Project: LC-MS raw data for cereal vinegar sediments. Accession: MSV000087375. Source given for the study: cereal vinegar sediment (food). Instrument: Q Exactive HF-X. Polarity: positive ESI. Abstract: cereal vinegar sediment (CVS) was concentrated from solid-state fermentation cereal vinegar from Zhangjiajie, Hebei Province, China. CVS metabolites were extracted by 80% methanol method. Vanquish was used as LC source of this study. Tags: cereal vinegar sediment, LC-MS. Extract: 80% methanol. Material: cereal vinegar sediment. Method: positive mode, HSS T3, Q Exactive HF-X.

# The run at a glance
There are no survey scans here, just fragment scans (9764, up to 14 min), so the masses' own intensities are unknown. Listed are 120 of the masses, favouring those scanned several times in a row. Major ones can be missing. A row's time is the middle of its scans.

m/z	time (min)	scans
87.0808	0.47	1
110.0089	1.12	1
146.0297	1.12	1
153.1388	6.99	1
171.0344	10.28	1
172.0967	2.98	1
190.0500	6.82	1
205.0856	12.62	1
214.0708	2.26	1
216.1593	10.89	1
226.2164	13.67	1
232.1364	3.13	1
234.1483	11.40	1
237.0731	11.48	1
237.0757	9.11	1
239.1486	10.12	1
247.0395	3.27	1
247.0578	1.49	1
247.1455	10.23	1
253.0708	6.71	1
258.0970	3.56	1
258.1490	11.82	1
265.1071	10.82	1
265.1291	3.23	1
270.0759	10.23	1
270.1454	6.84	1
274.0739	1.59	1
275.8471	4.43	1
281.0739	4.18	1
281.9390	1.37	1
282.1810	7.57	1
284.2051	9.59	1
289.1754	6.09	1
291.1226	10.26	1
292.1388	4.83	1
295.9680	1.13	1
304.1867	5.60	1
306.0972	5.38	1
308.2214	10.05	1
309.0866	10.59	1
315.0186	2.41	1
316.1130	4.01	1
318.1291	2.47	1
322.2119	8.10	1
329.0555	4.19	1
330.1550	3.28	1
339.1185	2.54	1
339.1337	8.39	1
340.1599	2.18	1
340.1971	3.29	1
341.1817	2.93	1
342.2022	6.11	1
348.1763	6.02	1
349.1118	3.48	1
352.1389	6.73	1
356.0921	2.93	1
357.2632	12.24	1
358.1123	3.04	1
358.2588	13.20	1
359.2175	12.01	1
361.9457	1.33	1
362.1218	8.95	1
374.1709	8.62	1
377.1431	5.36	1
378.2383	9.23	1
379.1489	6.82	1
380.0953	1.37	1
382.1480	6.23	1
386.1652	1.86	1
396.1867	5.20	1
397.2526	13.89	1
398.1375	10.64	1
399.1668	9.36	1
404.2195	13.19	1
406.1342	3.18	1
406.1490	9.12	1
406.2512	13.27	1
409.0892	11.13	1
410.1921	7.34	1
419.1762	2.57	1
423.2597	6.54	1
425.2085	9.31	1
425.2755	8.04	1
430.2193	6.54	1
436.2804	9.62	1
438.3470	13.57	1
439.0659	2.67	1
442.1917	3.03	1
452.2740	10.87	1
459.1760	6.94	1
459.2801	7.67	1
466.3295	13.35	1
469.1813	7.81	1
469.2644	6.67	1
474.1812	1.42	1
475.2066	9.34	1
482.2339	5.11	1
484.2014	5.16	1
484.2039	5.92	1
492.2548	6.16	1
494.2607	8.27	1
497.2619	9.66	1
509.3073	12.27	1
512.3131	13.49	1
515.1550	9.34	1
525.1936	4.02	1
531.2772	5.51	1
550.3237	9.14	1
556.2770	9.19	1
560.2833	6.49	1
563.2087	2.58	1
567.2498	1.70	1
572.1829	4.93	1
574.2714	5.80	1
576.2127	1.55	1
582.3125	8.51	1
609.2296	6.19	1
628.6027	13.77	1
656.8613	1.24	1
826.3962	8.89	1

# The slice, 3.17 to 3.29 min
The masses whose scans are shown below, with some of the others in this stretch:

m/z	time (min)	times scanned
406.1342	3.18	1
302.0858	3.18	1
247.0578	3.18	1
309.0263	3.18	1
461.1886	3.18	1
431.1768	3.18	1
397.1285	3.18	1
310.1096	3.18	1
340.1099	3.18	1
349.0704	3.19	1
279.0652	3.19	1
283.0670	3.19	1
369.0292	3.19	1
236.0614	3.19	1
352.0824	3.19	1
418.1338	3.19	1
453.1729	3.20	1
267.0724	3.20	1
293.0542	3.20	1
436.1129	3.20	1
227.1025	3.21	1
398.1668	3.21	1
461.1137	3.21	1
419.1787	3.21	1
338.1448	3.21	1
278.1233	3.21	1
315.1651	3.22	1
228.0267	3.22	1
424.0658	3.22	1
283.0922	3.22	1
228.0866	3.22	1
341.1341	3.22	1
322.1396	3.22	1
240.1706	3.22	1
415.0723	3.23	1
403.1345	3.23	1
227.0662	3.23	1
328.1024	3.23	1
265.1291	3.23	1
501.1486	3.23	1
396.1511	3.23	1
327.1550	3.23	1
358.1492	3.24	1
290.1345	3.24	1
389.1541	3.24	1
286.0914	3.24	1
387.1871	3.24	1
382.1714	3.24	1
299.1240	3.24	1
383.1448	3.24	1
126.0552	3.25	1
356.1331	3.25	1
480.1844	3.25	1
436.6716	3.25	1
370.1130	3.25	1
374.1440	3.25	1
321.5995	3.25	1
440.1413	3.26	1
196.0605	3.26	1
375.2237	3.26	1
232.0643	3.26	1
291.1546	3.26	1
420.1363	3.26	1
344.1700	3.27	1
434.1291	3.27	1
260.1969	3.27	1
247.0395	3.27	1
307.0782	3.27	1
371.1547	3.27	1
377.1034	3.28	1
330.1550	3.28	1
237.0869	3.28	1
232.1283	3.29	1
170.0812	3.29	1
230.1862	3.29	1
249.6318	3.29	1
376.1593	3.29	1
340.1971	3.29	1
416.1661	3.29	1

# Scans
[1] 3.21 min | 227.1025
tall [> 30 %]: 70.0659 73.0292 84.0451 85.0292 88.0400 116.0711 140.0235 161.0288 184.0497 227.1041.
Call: Ion C10H15N2O4+, likely [M+H]+ of C10H14N2O4; structure open. Estimated probability 0.79.
Peaks:
m/z 70.0659 C4H8N+ (loss of C6H7NO4)
m/z 73.0292 C3H5O2+ (loss of C7H10N2O2)
m/z 84.0451 C4H6NO+ (loss of C6H9NO3)
m/z 85.0292 C4H5O2+ (loss of C6H10N2O2)
m/z 88.0400 C3H6NO2+ (loss of C7H9NO2)
m/z 116.0711 C5H10NO2+ (loss of C5H5NO2)
m/z 184.0497 C7H8N2O4+•
m/z 227.1041 precursor

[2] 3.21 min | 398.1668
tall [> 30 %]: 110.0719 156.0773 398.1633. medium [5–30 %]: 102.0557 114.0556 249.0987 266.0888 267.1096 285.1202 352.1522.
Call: Best ion formula, uncertain: C16H24N5O7+. Estimated probability 0.52.
Peaks:
m/z 102.0557 C4H8NO2+
m/z 110.0719 C5H8N3+
m/z 114.0556 C5H8NO2+
m/z 156.0773 C6H10N3O2+
m/z 266.0888 C10H12N5O4+ (loss of C6H12O3)
m/z 267.1096 C11H15N4O4+ (loss of C5H9NO3)
m/z 285.1202 C11H17N4O5+ (loss of C5H7NO2)

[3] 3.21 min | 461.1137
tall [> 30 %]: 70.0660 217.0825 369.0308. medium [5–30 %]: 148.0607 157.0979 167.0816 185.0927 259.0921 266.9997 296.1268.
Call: Small ions: 157.0979 C7H13N2O2+, 70.0660 C4H8N+. Possible markers: 70.0660 (proline immonium).

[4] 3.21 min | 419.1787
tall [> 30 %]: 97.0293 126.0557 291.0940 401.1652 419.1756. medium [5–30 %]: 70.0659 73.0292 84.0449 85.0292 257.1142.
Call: Small ions: 126.0557 C6H8NO2+, 97.0293 C5H5O2+, 85.0292 C4H5O2+, 84.0449 C4H6NO+, 73.0292 C3H5O2+, 70.0659 C4H8N+. Possible markers: 84.0449 (glutamate or glutamine fragment), 70.0659 (proline immonium).

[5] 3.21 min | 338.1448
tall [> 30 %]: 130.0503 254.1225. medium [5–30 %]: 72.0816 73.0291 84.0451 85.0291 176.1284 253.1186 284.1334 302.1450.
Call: Formula candidates: C14H28NO4S2+, score 0.08. Small ions: 130.0503 C5H8NO3+, 85.0291 C4H5O2+, 84.0451 C4H6NO+, 73.0291 C3H5O2+, 72.0816 C4H10N+.

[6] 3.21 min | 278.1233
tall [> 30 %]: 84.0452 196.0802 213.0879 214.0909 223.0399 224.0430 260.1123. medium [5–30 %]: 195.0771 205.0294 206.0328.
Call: Best ion formula, uncertain: C11H20NO7+.

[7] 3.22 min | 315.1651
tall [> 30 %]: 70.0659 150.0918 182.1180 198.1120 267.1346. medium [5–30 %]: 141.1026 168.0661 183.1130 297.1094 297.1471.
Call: Formula candidates: C13H23N4O5+, score 0.51. The first would be C13H22N4O5 as [M+H]+. Under C13H23N4O5+: fragments: 183.1130 C9H15N2O2+, 182.1180 C10H16NO2+, 168.0661 C8H10NO3+, 150.0918 C9H12NO+, 141.1026 C7H13N2O+, 70.0659 C4H8N+.

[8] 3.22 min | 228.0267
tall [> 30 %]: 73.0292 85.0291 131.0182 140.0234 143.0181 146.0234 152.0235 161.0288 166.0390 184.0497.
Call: Small ions: 85.0291 C4H5O2+, 73.0292 C3H5O2+.

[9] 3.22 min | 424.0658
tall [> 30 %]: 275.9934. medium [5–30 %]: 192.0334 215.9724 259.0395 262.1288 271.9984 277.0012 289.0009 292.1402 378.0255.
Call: Precursor loses C2H6O to 378.0255.

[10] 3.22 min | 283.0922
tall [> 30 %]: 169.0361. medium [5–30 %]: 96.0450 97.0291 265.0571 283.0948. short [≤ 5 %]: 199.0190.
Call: Best ion formula, uncertain: C12H15N2O6+. This scan alone may not settle the call.

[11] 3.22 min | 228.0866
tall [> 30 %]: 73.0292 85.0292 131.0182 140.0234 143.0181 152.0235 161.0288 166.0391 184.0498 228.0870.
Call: Ion C10H14NO5+, likely [M+H]+ of C10H13NO5; structure open. Some main peaks are unassigned, so the spectrum may be mixed.

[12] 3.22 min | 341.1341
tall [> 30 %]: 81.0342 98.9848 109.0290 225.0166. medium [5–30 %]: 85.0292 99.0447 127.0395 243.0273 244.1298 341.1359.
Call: Small ions: 127.0395 C6H7O3+, 109.0290 C6H5O2+, 99.0447 C5H7O2+, 85.0292 C4H5O2+, 81.0342 C5H5O+.

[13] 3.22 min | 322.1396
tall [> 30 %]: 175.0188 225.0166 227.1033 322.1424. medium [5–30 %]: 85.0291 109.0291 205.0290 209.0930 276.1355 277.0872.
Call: Precursor loses CH2O2 to 276.1355. Small ions: 109.0291 C6H5O2+, 85.0291 C4H5O2+.

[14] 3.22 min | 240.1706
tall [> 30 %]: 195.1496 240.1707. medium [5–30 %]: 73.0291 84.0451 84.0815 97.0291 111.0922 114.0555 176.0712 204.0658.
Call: Formula candidates: C12H22N3O2+, score 0.45. Precursor loses CH3NO to 195.1496. Small ions: 114.0555 C5H8NO2+, 111.0922 C6H11N2+, 97.0291 C5H5O2+, 84.0815 C5H10N+, 84.0451 C4H6NO+, 73.0291 C3H5O2+. Possible markers: 84.0815 (lysine or pipecolate immonium), 84.0451 (glutamate or glutamine fragment).

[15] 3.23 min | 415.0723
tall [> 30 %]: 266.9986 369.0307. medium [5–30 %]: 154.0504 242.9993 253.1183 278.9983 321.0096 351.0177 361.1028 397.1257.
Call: Small ions: 154.0504 C7H8NO3+.

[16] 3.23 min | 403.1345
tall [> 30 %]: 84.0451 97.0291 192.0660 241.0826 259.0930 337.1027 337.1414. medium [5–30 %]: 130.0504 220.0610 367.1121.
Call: Formula candidates: C16H23N2O10+, score 0.85. The first would be C16H22N2O10 as [M+H]+. Under C16H23N2O10+: fragment formulas: 259.0930 C10H15N2O6+, 241.0826 C10H13N2O5+, 220.0610 C11H10NO4+, 192.0660 C10H10NO3+, 130.0504 C5H8NO3+, 97.0291 C5H5O2+, 84.0451 C4H6NO+. Precursor loses C6H10O5 to 241.0826.

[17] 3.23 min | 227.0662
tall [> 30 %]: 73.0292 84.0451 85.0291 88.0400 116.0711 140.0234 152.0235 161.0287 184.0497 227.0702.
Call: Best ion formula, uncertain: C9H11N2O5+.

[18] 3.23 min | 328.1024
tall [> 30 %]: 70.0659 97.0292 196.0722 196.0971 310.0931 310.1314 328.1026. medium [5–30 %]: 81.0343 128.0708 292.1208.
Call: Best ion formula, uncertain: C14H18NO8+. Estimated probability 0.81.
Peaks:
m/z 70.0659 C4H8N+
m/z 81.0343 C5H5O+
m/z 97.0292 C5H5O2+
m/z 128.0708 C6H10NO2+
m/z 196.0971 C10H14NO3+ (loss of C4H4O5)
m/z 310.0931 C14H16NO7+ (loss of H2O)
m/z 328.1026 precursor

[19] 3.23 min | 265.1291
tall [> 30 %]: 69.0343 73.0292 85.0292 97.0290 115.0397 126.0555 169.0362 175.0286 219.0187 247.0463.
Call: Small ions: 126.0555 C6H8NO2+, 115.0397 C5H7O3+, 85.0292 C4H5O2+, 73.0292 C3H5O2+, 69.0343 C4H5O+.

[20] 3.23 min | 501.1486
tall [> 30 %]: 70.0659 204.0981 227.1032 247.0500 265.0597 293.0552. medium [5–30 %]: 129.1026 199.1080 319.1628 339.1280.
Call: Small ions: 129.1026 C6H13N2O+, 70.0659 C4H8N+. Possible markers: 70.0659 (proline immonium).

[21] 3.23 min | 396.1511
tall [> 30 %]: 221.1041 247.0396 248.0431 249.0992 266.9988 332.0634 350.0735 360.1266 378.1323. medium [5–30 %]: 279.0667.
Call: Ion C16H22N5O7+, likely [M+H]+ of C16H21N5O7; structure open. Estimated probability 0.98.
Peaks:
m/z 221.1041 C10H13N4O2+ (loss of C6H9NO5)
m/z 248.0431 C9H6N5O4+ (loss of C7H16O3)
m/z 249.0992 C11H13N4O3+ (loss of C5H9NO4)

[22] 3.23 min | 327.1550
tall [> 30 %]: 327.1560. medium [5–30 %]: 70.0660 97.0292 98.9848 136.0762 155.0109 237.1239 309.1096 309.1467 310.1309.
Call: Best ion formula, uncertain: C15H23N2O6+. Estimated probability 0.52.
Peaks:
m/z 70.0660 C4H8N+
m/z 97.0292 C5H5O2+
m/z 136.0762 C8H10NO+ (loss of C7H13NO5)
m/z 237.1239 C12H17N2O3+ (loss of C3H6O3)
m/z 309.1467 C15H21N2O5+ (loss of H2O)
m/z 310.1309 C15H20NO6+ (loss of NH3)
m/z 327.1560 precursor

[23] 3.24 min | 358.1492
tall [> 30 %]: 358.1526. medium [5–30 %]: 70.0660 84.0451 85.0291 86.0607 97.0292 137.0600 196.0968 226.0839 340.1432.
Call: The ion is C16H24NO8+. This scan alone may not settle the call. Estimated probability 0.92.
Peaks:
m/z 70.0660 C4H8N+
m/z 84.0451 C4H6NO+
m/z 85.0291 C4H5O2+
m/z 86.0607 C4H8NO+
m/z 97.0292 C5H5O2+
m/z 137.0600 C8H9O2+
m/z 196.0968 C10H14NO3+ (loss of C6H10O5)
m/z 226.0839 C11H14O5+•
m/z 358.1526 precursor

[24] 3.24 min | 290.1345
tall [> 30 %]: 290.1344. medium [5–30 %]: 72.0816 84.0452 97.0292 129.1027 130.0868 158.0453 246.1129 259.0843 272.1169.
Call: Best ion formula, uncertain: C11H20N3O6+. Estimated probability 0.53.
Peaks:
m/z 72.0816 C4H10N+
m/z 84.0452 C4H6NO+
m/z 97.0292 C5H5O2+ (loss of C6H15N3O4)
m/z 129.1027 C6H13N2O+ (loss of C5H7NO5)
m/z 130.0868 C6H12NO2+ (loss of C5H8N2O4)
m/z 158.0453 C6H8NO4+ (loss of C5H12N2O2)
m/z 290.1344 precursor

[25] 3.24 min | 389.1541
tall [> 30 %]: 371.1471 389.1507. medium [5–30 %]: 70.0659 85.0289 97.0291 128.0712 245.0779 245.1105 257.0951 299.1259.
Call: Formula candidates: C16H25N2O9+, score 0.73. The first would be C16H24N2O9 as [M+H]+. Under C16H25N2O9+: peaks explained: 371.1471 C16H23N2O8+, 299.1259 C13H19N2O6+, 245.0779 C9H13N2O6+, 128.0712 C6H10NO2+, 97.0291 C5H5O2+, 85.0289 C4H5O2+, 70.0659 C4H8N+.

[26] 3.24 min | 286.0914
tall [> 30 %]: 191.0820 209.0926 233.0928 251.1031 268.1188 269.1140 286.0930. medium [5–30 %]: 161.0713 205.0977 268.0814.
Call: Reads as calcium adduct ion (CaC7H19N4O4Na+). Estimated probability 0.52.

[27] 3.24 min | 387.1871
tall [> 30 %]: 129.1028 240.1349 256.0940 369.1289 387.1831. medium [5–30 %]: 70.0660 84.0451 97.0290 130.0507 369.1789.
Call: Precursor loses H2O to 369.1789. Small ions: 130.0507 C5H8NO3+, 129.1028 C6H13N2O+, 97.0290 C5H5O2+, 84.0451 C4H6NO+, 70.0660 C4H8N+. Possible markers: 84.0451 (glutamate or glutamine fragment), 70.0660 (proline immonium).

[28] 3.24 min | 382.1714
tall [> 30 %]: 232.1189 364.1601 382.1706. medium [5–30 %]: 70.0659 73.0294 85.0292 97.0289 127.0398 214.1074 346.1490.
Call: Best ion formula, uncertain: C15H28NO10+. This scan alone may not settle the call. Estimated probability 0.83.
Peaks:
m/z 70.0659 C4H8N+
m/z 73.0294 C3H5O2+
m/z 85.0292 C4H5O2+
m/z 97.0289 C5H5O2+
m/z 127.0398 C6H7O3+
m/z 214.1074 C10H16NO4+ (loss of C5H12O6)
m/z 232.1189 C10H18NO5+ (loss of C5H10O5)
m/z 382.1706 precursor

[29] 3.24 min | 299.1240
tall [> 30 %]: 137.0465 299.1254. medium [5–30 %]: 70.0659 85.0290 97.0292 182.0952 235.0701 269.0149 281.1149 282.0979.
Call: Best ion formula, uncertain: C13H19N2O6+. This ion alone may not settle the call. Estimated probability 0.89.
Peaks:
m/z 70.0659 C4H8N+
m/z 85.0290 C4H5O2+
m/z 97.0292 C5H5O2+
m/z 182.0952 C10H14O3+•
m/z 281.1149 C13H17N2O5+ (loss of H2O)
m/z 282.0979 C13H16NO6+ (loss of NH3)
m/z 299.1254 precursor

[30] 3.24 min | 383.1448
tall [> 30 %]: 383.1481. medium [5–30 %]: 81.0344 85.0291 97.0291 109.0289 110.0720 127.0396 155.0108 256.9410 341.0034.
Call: Small ions: 127.0396 C6H7O3+, 110.0720 C5H8N3+, 109.0289 C6H5O2+, 97.0291 C5H5O2+, 85.0291 C4H5O2+, 81.0344 C5H5O+. Possible markers: 110.0720 (histidine immonium).

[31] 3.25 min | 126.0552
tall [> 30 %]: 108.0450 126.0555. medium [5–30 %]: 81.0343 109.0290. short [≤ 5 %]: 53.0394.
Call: The ion is C6H8NO2+. Possibly formed in the source. Estimated probability 1.00.
Peaks:
m/z 53.0394 C4H5+ (loss of C2H3NO2)
m/z 81.0343 C5H5O+ (loss of CH3NO)
m/z 108.0450 C6H6NO+ (loss of H2O)
m/z 109.0290 C6H5O2+ (loss of NH3)
m/z 126.0555 precursor

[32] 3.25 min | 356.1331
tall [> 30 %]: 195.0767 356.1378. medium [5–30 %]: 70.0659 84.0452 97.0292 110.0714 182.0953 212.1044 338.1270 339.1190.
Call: Small ions: 110.0714 C5H8N3+, 97.0292 C5H5O2+, 84.0452 C4H6NO+, 70.0659 C4H8N+. Possible markers: 110.0714 (histidine immonium), 84.0452 (glutamate or glutamine fragment), 70.0659 (proline immonium).

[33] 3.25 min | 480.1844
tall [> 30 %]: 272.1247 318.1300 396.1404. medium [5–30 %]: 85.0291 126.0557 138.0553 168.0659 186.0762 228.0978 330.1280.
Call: Best ion formula, uncertain: C18H30N3O12+. Estimated probability 0.74.
Peaks:
m/z 85.0291 C4H5O2+
m/z 126.0557 C6H8NO2+
m/z 138.0553 C7H8NO2+
m/z 168.0659 C8H10NO3+
m/z 186.0762 C8H12NO4+
m/z 272.1247 C11H18N3O5+
m/z 318.1300 C12H20N3O7+ (loss of C6H10O5)
m/z 396.1404 C14H24N2O11+•

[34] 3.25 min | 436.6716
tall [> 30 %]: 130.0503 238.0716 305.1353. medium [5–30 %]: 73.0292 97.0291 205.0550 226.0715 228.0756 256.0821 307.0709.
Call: Small ions: 130.0503 C5H8NO3+, 97.0291 C5H5O2+, 73.0292 C3H5O2+.

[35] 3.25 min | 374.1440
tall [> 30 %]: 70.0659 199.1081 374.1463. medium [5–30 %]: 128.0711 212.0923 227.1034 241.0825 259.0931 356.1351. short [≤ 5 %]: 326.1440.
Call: Precursor loses H2O to 356.1351. Small ions: 128.0711 C6H10NO2+, 70.0659 C4H8N+. Possible markers: 70.0659 (proline immonium).

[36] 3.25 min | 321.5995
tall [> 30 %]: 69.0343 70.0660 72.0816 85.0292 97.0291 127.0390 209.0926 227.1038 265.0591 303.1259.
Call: Small ions: 97.0291 C5H5O2+, 85.0292 C4H5O2+, 72.0816 C4H10N+, 70.0660 C4H8N+, 69.0343 C4H5O+. Possible markers: 70.0660 (proline immonium).

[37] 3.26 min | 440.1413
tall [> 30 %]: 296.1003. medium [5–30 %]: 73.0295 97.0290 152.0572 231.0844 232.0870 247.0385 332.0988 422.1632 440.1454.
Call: Small ions: 97.0290 C5H5O2+.

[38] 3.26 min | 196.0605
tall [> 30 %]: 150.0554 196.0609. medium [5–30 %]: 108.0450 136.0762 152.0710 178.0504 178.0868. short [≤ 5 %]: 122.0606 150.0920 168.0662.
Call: The ion is C9H10NO4+. Estimated probability 1.00.
Peaks:
m/z 108.0450 C6H6NO+ (loss of C3H4O3)
m/z 122.0606 C7H8NO+ (loss of C2H2O3)
m/z 150.0554 C8H8NO2+ (loss of CH2O2)
m/z 152.0710 C8H10NO2+ (loss of CO2)
m/z 168.0662 C8H10NO3+ (loss of CO)
m/z 178.0504 C9H8NO3+ (loss of H2O)
m/z 196.0609 precursor

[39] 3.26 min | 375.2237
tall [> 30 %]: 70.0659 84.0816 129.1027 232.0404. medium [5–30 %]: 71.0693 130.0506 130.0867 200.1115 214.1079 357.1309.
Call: Formula candidates: C16H31N4O6+, score 0.16. Small ions: 130.0867 C6H12NO2+, 130.0506 C5H8NO3+, 129.1027 C6H13N2O+, 84.0816 C5H10N+, 70.0659 C4H8N+. Possible markers: 84.0816 (lysine or pipecolate immonium), 70.0659 (proline immonium).

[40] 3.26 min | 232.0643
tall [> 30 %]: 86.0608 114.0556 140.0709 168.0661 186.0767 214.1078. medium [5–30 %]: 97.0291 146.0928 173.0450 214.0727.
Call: Small ions: 168.0661 C8H10NO3+, 140.0709 C7H10NO2+, 114.0556 C5H8NO2+, 97.0291 C5H5O2+, 86.0608 C4H8NO+.

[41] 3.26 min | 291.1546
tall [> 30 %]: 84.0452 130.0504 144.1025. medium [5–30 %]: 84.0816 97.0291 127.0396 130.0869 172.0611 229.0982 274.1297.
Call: The ion is C12H23N2O6+. Estimated probability 0.97.
Peaks:
m/z 84.0452 C4H6NO+
m/z 84.0816 C5H10N+
m/z 97.0291 C5H5O2+ (loss of C7H18N2O4)
m/z 127.0396 C6H7O3+ (loss of C6H16N2O3)
m/z 130.0504 C5H8NO3+ (loss of C7H15NO3)
m/z 130.0869 C6H12NO2+ (loss of C6H11NO4)
m/z 144.1025 C7H14NO2+ (loss of C5H9NO4)
m/z 172.0611 C7H10NO4+ (loss of C5H13NO2)
m/z 274.1297 C12H20NO6+ (loss of NH3)

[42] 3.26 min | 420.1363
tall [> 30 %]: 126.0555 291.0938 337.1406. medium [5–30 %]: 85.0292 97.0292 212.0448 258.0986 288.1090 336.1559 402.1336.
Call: Formula candidates: C20H20F2N3O5+, score 0.32. Small ions: 126.0555 C6H8NO2+, 97.0292 C5H5O2+, 85.0292 C4H5O2+.

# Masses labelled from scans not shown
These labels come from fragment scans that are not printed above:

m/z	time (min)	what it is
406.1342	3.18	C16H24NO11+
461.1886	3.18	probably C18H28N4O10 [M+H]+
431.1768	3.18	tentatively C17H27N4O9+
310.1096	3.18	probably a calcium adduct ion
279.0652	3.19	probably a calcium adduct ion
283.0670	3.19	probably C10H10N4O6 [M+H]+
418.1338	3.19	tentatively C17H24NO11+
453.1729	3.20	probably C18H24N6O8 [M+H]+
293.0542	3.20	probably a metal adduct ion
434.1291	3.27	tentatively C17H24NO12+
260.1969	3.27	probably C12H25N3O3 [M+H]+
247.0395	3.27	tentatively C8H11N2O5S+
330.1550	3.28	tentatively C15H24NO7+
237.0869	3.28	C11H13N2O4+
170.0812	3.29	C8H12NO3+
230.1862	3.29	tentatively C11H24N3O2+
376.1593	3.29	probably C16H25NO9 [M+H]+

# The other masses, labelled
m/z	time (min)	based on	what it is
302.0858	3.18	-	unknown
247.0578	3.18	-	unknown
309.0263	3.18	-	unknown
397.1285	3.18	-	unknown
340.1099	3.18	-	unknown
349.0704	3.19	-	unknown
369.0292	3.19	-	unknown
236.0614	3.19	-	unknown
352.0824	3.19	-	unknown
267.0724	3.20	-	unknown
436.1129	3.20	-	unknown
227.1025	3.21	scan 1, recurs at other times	probably C10H14N2O4 [M+H]+ (perhaps background, or a peak's tail)
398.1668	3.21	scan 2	tentatively C16H24N5O7+
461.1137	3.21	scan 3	unknown
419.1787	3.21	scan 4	unknown
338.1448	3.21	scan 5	unknown
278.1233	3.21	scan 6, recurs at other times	tentatively C11H20NO7+ (perhaps background, or a peak's tail)
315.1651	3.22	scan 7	unknown
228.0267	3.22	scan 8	unknown
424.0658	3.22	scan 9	unknown
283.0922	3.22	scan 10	tentatively C12H15N2O6+
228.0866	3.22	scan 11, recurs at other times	probably C10H13NO5 [M+H]+ (the spectrum may be mixed) (perhaps background, or a peak's tail)
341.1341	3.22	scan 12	unknown
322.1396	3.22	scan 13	unknown
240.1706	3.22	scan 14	unknown
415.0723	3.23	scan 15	unknown
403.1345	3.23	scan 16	unknown
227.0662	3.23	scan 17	tentatively C9H11N2O5+
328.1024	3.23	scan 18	tentatively C14H18NO8+
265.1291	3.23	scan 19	unknown
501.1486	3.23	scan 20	unknown
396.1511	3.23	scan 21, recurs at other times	probably C16H21N5O7 [M+H]+ (perhaps background, or a peak's tail)
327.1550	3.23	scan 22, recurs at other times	tentatively C15H23N2O6+ (perhaps background, or a peak's tail)
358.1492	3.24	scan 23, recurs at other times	probably C16H24NO8+ (perhaps background, or a peak's tail)
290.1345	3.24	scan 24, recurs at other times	tentatively C11H20N3O6+ (perhaps background, or a peak's tail)
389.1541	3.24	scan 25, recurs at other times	unknown (perhaps background, or a peak's tail)
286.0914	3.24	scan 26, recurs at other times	probably a calcium adduct ion (perhaps background, or a peak's tail)
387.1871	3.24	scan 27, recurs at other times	unknown (perhaps background, or a peak's tail)
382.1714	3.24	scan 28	tentatively C15H28NO10+
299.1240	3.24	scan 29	tentatively C13H19N2O6+
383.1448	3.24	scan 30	unknown
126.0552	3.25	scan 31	C6H8NO2+
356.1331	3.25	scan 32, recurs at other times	unknown (perhaps background, or a peak's tail)
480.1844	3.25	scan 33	tentatively C18H30N3O12+
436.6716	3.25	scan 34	unknown
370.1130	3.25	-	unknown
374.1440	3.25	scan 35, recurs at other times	unknown (perhaps background, or a peak's tail)
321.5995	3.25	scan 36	unknown
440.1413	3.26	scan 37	unknown
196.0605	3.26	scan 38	C9H10NO4+
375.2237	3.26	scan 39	unknown
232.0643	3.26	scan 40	unknown
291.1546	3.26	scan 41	C12H23N2O6+
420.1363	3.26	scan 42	unknown
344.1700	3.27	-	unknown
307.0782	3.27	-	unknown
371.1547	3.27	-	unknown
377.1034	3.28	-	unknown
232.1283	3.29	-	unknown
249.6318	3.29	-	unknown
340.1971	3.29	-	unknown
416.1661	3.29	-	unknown